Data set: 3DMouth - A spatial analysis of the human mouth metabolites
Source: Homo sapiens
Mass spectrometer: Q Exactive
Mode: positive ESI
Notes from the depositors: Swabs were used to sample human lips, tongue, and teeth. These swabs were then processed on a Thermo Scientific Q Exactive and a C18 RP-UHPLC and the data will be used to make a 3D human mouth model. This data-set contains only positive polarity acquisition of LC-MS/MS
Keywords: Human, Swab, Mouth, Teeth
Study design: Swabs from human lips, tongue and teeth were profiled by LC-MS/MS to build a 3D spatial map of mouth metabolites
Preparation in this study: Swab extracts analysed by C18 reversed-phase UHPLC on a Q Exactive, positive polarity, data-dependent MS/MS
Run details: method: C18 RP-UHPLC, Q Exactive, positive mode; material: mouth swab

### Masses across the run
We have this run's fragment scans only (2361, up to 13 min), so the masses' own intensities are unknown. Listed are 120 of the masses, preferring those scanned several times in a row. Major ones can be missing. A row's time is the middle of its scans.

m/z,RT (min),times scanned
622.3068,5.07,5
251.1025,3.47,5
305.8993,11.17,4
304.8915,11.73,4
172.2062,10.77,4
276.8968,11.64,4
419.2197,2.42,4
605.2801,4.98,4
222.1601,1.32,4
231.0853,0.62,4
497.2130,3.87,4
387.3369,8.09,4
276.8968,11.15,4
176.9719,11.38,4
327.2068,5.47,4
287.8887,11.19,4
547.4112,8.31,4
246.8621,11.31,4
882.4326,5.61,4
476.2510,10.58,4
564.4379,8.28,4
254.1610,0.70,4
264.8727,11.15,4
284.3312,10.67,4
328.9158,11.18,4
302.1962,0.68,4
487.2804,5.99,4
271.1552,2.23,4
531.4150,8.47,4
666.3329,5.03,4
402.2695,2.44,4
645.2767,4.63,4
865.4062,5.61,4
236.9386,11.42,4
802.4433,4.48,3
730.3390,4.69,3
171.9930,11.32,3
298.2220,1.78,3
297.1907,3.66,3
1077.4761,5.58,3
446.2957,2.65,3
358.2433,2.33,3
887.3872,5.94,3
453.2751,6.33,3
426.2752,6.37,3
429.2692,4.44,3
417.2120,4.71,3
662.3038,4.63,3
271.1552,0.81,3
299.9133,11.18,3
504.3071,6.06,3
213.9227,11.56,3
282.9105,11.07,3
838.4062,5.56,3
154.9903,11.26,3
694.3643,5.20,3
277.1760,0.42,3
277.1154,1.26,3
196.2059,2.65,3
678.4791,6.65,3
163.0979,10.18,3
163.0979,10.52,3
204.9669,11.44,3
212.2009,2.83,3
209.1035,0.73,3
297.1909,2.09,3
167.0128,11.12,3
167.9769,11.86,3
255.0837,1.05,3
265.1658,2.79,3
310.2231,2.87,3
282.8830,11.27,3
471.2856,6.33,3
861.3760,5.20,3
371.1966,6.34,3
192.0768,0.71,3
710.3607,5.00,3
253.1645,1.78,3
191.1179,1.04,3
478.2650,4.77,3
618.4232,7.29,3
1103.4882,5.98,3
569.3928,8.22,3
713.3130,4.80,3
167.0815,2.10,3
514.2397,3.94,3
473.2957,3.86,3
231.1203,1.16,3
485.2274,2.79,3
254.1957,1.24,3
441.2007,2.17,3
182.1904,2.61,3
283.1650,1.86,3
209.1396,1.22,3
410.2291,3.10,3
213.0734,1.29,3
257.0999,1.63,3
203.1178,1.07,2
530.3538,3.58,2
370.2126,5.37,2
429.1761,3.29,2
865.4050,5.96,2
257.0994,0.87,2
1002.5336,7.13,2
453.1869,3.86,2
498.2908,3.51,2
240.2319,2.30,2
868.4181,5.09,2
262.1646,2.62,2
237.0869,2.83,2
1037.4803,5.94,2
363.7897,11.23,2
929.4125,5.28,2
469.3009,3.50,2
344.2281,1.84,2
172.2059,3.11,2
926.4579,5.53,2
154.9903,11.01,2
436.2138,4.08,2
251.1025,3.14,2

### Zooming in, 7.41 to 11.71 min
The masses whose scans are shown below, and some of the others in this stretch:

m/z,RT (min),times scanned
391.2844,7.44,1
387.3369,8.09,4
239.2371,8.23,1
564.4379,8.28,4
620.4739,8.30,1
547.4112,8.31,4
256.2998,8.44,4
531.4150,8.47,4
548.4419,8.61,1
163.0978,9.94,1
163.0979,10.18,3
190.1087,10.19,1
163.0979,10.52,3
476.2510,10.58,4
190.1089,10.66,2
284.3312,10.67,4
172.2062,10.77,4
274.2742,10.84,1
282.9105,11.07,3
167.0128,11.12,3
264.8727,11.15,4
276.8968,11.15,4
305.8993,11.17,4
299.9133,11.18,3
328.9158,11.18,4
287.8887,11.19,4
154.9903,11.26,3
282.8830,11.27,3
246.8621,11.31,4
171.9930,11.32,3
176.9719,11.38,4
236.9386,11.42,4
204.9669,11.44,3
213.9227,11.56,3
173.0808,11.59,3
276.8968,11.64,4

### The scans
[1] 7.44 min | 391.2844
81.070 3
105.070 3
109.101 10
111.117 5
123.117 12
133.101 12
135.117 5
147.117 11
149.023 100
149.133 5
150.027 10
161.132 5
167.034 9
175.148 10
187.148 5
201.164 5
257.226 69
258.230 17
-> Likely formula C24H38O4 ([M+H]+, ion C24H39O4+). Estimated probability 0.96.
Structure candidates for C24H38O4 [M+H]+, most likely first: CC(C)C1=CC2=CCC3C(C)(C(=O)OCCOCCO)CCCC3(C)C2CC1: 17%; COCC(O)COC(=O)C1(C)CCCC2(C)C3CCC(C(C)C)=CC3=CCC12: 7%; CC(=O)OCC1CC23CCC1CC2C1(C)CCCC(C)(COC(C)=O)C1CC3: 4%; CC(C)C(=O)OCC1CC23CCC4C(C)(C(=O)O)CCCC4(C)C2CCC1C3: 4%; not listed: 68%
Peak assignments: 109.101 = C8H13+; 111.117 = C8H15+; 123.117 = C9H15+; 135.117 = C10H15+; 147.117 = C11H15+; 149.023 = C8H5O3+; 149.133 = C11H17+; 161.132 = C12H17+; 167.034 = C8H7O4+; 175.148 = C13H19+; 187.148 = C14H19+; 201.164 = C15H21+; 257.226 = C19H29+

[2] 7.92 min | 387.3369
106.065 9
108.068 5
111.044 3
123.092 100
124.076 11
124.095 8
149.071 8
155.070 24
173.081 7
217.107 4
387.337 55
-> Likely formula C25H42N2O ([M+H]+, ion C25H43N2O+). Estimated probability 0.96.
Peak assignments: 106.065 = C7H8N+; 123.092 = C7H11N2+; 124.076 = C7H10NO+; 149.071 = C8H9N2O+; 387.337 = C25H43N2O+ precursor

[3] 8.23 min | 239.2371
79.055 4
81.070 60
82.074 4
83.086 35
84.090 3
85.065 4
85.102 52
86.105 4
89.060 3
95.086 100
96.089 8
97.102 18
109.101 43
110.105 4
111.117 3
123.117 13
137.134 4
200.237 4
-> The ion is C16H31O+. Estimated probability 1.00.
Peak assignments: 81.070 = C6H9+; 83.086 = C6H11+; 85.102 = C6H13+; 95.086 = C7H11+; 97.102 = C7H13+; 109.101 = C8H13+; 123.117 = C9H15+

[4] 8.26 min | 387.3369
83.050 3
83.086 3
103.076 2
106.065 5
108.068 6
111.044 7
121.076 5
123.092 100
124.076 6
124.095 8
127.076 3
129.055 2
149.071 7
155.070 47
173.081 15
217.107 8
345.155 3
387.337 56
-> Likely formula C25H42N2O ([M+H]+, ion C25H43N2O+). Estimated probability 0.96.
Peak assignments: 106.065 = C7H8N+; 121.076 = C7H9N2+; 123.092 = C7H11N2+; 124.076 = C7H10NO+; 149.071 = C8H9N2O+; 387.337 = C25H43N2O+ precursor

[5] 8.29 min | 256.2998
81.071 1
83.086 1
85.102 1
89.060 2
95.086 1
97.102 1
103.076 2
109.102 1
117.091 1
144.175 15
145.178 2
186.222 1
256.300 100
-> The ion is C17H38N+. Estimated probability 1.00.
Peak assignments: 83.086 = C6H11+; 85.102 = C6H13+; 97.102 = C7H13+; 144.175 = C9H22N+; 186.222 = C12H28N+ (loss of C5H10); 256.300 = C17H38N+ precursor

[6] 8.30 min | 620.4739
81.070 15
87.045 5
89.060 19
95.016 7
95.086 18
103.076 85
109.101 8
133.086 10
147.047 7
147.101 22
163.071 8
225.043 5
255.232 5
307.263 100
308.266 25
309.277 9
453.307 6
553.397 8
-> Likely formula C33H62O9 ([M+NH4]+, ion C33H66NO9+). Estimated probability 0.97.
Structure candidates for C33H62O9 [M+NH4]+, most likely first: CCCCCC=CCC=CCCCCCCCC(=O)OCCOCCOCCOCCOCCOCCOCCOC (in silico): 13%; not listed: 87%
Peak assignments: 81.070 = C6H9+; 87.045 = C4H7O2+; 95.086 = C7H11+; 103.076 = C5H11O2+; 109.101 = C8H13+; 147.101 = C7H15O3+; 255.232 = C16H31O2+; 307.263 = C20H35O2+; 453.307 = C22H45O9+

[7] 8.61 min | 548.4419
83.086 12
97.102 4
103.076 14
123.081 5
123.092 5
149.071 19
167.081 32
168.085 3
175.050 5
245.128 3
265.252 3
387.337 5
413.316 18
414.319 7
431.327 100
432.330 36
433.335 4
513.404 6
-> Likely formula C32H54N2O4 ([M+NH4]+, ion C32H58N3O4+). Estimated probability 0.91.
Peak assignments: 83.086 = C6H11+; 97.102 = C7H13+; 103.076 = C5H11O2+; 123.081 = C8H11O+; 123.092 = C7H11N2+; 149.071 = C8H9N2O+; 167.081 = C8H11N2O2+; 175.050 = C9H7N2O2+; 387.337 = C25H43N2O+; 431.327 = C26H43N2O3+; 513.404 = C32H53N2O3+ (loss of H2O + NH3)

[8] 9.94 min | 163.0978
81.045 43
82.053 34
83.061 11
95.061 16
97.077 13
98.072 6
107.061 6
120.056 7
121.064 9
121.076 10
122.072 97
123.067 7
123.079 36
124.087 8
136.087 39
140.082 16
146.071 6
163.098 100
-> The ion is C8H11N4+. Estimated probability 1.00.
Peak assignments: 81.045 = C4H5N2+ (loss of C4H6N2); 83.061 = C4H7N2+ (loss of C4H4N2); 95.061 = C5H7N2+ (loss of C3H4N2); 97.077 = C5H9N2+ (loss of C3H2N2); 98.072 = C4H8N3+ (loss of C4H3N); 107.061 = C6H7N2+ (loss of C2H4N2); 120.056 = C6H6N3+ (loss of C2H5N); 121.076 = C7H9N2+ (loss of CH2N2); 122.072 = C6H8N3+ (loss of C2H3N); 123.067 = C5H7N4+ (loss of C3H4); 124.087 = C6H10N3+ (loss of C2HN); 136.087 = C7H10N3+ (loss of HCN); 146.071 = C8H8N3+ (loss of NH3); 163.098 = C8H11N4+ precursor

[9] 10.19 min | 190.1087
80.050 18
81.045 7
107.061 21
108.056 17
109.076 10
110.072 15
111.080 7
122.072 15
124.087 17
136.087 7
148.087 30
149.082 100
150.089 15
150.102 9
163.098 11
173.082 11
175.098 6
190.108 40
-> The ion is C9H12N5+. Estimated probability 0.97.
Peak assignments: 80.050 = C5H6N+; 81.045 = C4H5N2+; 107.061 = C6H7N2+ (loss of C3H5N3); 108.056 = C5H6N3+ (loss of C4H6N2); 109.076 = C6H9N2+ (loss of C3H3N3); 110.072 = C5H8N3+ (loss of C4H4N2); 122.072 = C6H8N3+ (loss of C3H4N2); 124.087 = C6H10N3+ (loss of C3H2N2); 136.087 = C7H10N3+ (loss of C2H2N2); 148.087 = C8H10N3+ (loss of CH2N2); 149.082 = C7H9N4+ (loss of C2H3N); 150.102 = C8H12N3+ (loss of CN2); 163.098 = C8H11N4+ (loss of HCN); 173.082 = C9H9N4+ (loss of NH3); 190.108 = C9H12N5+ precursor

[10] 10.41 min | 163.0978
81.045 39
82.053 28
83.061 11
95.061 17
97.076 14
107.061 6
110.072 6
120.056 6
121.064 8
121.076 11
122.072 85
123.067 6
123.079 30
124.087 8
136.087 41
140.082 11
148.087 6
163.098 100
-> The ion is C8H11N4+. Estimated probability 1.00.
Peak assignments: 81.045 = C4H5N2+ (loss of C4H6N2); 83.061 = C4H7N2+ (loss of C4H4N2); 95.061 = C5H7N2+ (loss of C3H4N2); 97.076 = C5H9N2+ (loss of C3H2N2); 107.061 = C6H7N2+ (loss of C2H4N2); 110.072 = C5H8N3+ (loss of C3H3N); 120.056 = C6H6N3+ (loss of C2H5N); 121.076 = C7H9N2+ (loss of CH2N2); 122.072 = C6H8N3+ (loss of C2H3N); 123.067 = C5H7N4+ (loss of C3H4); 124.087 = C6H10N3+ (loss of C2HN); 136.087 = C7H10N3+ (loss of HCN); 163.098 = C8H11N4+ precursor

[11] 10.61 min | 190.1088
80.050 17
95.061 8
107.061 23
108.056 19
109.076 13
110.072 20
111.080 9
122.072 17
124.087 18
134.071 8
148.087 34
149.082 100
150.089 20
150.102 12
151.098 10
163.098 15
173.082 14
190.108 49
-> The ion is C9H12N5+. Estimated probability 0.97.
Peak assignments: 80.050 = C5H6N+; 95.061 = C5H7N2+ (loss of C4H5N3); 107.061 = C6H7N2+ (loss of C3H5N3); 108.056 = C5H6N3+ (loss of C4H6N2); 109.076 = C6H9N2+ (loss of C3H3N3); 110.072 = C5H8N3+ (loss of C4H4N2); 122.072 = C6H8N3+ (loss of C3H4N2); 124.087 = C6H10N3+ (loss of C3H2N2); 134.071 = C7H8N3+ (loss of C2H4N2); 148.087 = C8H10N3+ (loss of CH2N2); 149.082 = C7H9N4+ (loss of C2H3N); 150.102 = C8H12N3+ (loss of CN2); 151.098 = C7H11N4+ (loss of C2HN); 163.098 = C8H11N4+ (loss of HCN); 173.082 = C9H9N4+ (loss of NH3); 190.108 = C9H12N5+ precursor

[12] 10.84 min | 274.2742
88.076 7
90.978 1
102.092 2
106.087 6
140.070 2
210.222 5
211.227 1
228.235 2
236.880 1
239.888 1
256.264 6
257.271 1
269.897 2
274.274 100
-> Ion formula probably C16H36NO2+. Estimated probability 0.67.
Structure candidates, most likely first: Lauryldiethanolamine, CCCCCCCCCCCCN(CCO)CCO as [M+H]+: 13%; Palmitic acid, CCCCCCCCCCCCCCCC(=O)O as [M+NH4]+: 6%; not listed: 81%
Peak assignments: 88.076 = C4H10NO+; 102.092 = C5H12NO+; 106.087 = C4H12NO2+; 210.222 = C14H28N+; 228.235 = C14H30NO+ (loss of C2H6O); 256.264 = C16H34NO+ (loss of H2O); 274.274 = C16H36NO2+ precursor

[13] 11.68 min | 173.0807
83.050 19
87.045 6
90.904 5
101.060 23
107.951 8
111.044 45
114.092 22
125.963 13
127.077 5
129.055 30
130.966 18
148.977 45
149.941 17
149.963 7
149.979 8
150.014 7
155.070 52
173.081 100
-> The ion is C8H13O4+. Possibly formed in the source. Estimated probability 0.99.
Peak assignments: 83.050 = C5H7O+ (loss of C3H6O3); 87.045 = C4H7O2+ (loss of C4H6O2); 101.060 = C5H9O2+ (loss of C3H4O2); 111.044 = C6H7O2+ (loss of C2H6O2); 127.077 = C7H11O2+ (loss of CH2O2); 129.055 = C6H9O3+ (loss of C2H4O); 173.081 = C8H13O4+ precursor

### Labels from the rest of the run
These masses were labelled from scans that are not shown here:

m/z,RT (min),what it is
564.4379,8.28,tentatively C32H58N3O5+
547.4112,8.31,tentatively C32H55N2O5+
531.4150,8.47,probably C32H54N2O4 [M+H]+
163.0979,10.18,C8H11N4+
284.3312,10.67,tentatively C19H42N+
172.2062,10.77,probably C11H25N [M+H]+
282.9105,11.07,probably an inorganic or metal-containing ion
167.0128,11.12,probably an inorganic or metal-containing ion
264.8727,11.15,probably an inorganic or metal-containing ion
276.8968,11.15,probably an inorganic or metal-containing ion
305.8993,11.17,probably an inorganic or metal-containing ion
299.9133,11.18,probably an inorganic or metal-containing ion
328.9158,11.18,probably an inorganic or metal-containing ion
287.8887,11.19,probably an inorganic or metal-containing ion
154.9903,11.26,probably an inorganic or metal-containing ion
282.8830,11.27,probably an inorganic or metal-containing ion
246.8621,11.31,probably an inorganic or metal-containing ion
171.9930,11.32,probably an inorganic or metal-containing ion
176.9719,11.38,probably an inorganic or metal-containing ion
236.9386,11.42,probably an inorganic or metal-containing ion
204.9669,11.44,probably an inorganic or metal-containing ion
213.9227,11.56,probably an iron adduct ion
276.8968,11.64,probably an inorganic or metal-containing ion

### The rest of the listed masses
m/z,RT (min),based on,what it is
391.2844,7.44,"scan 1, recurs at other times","probably C24H38O4 [M+H]+ (perhaps background, or a peak's tail)"
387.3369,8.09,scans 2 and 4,probably C25H42N2O [M+H]+
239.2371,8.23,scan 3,C16H31O+
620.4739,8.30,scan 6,probably C33H62O9 [M+NH4]+
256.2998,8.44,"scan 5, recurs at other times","C17H38N+ (perhaps background, or a peak's tail)"
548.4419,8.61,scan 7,probably C32H54N2O4 [M+NH4]+
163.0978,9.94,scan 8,C8H11N4+
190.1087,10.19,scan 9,C9H12N5+
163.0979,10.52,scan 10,C8H11N4+
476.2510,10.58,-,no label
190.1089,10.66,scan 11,C9H12N5+
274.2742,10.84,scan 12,tentatively C16H36NO2+
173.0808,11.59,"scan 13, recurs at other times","C8H13O4+ (perhaps background, or a peak's tail)"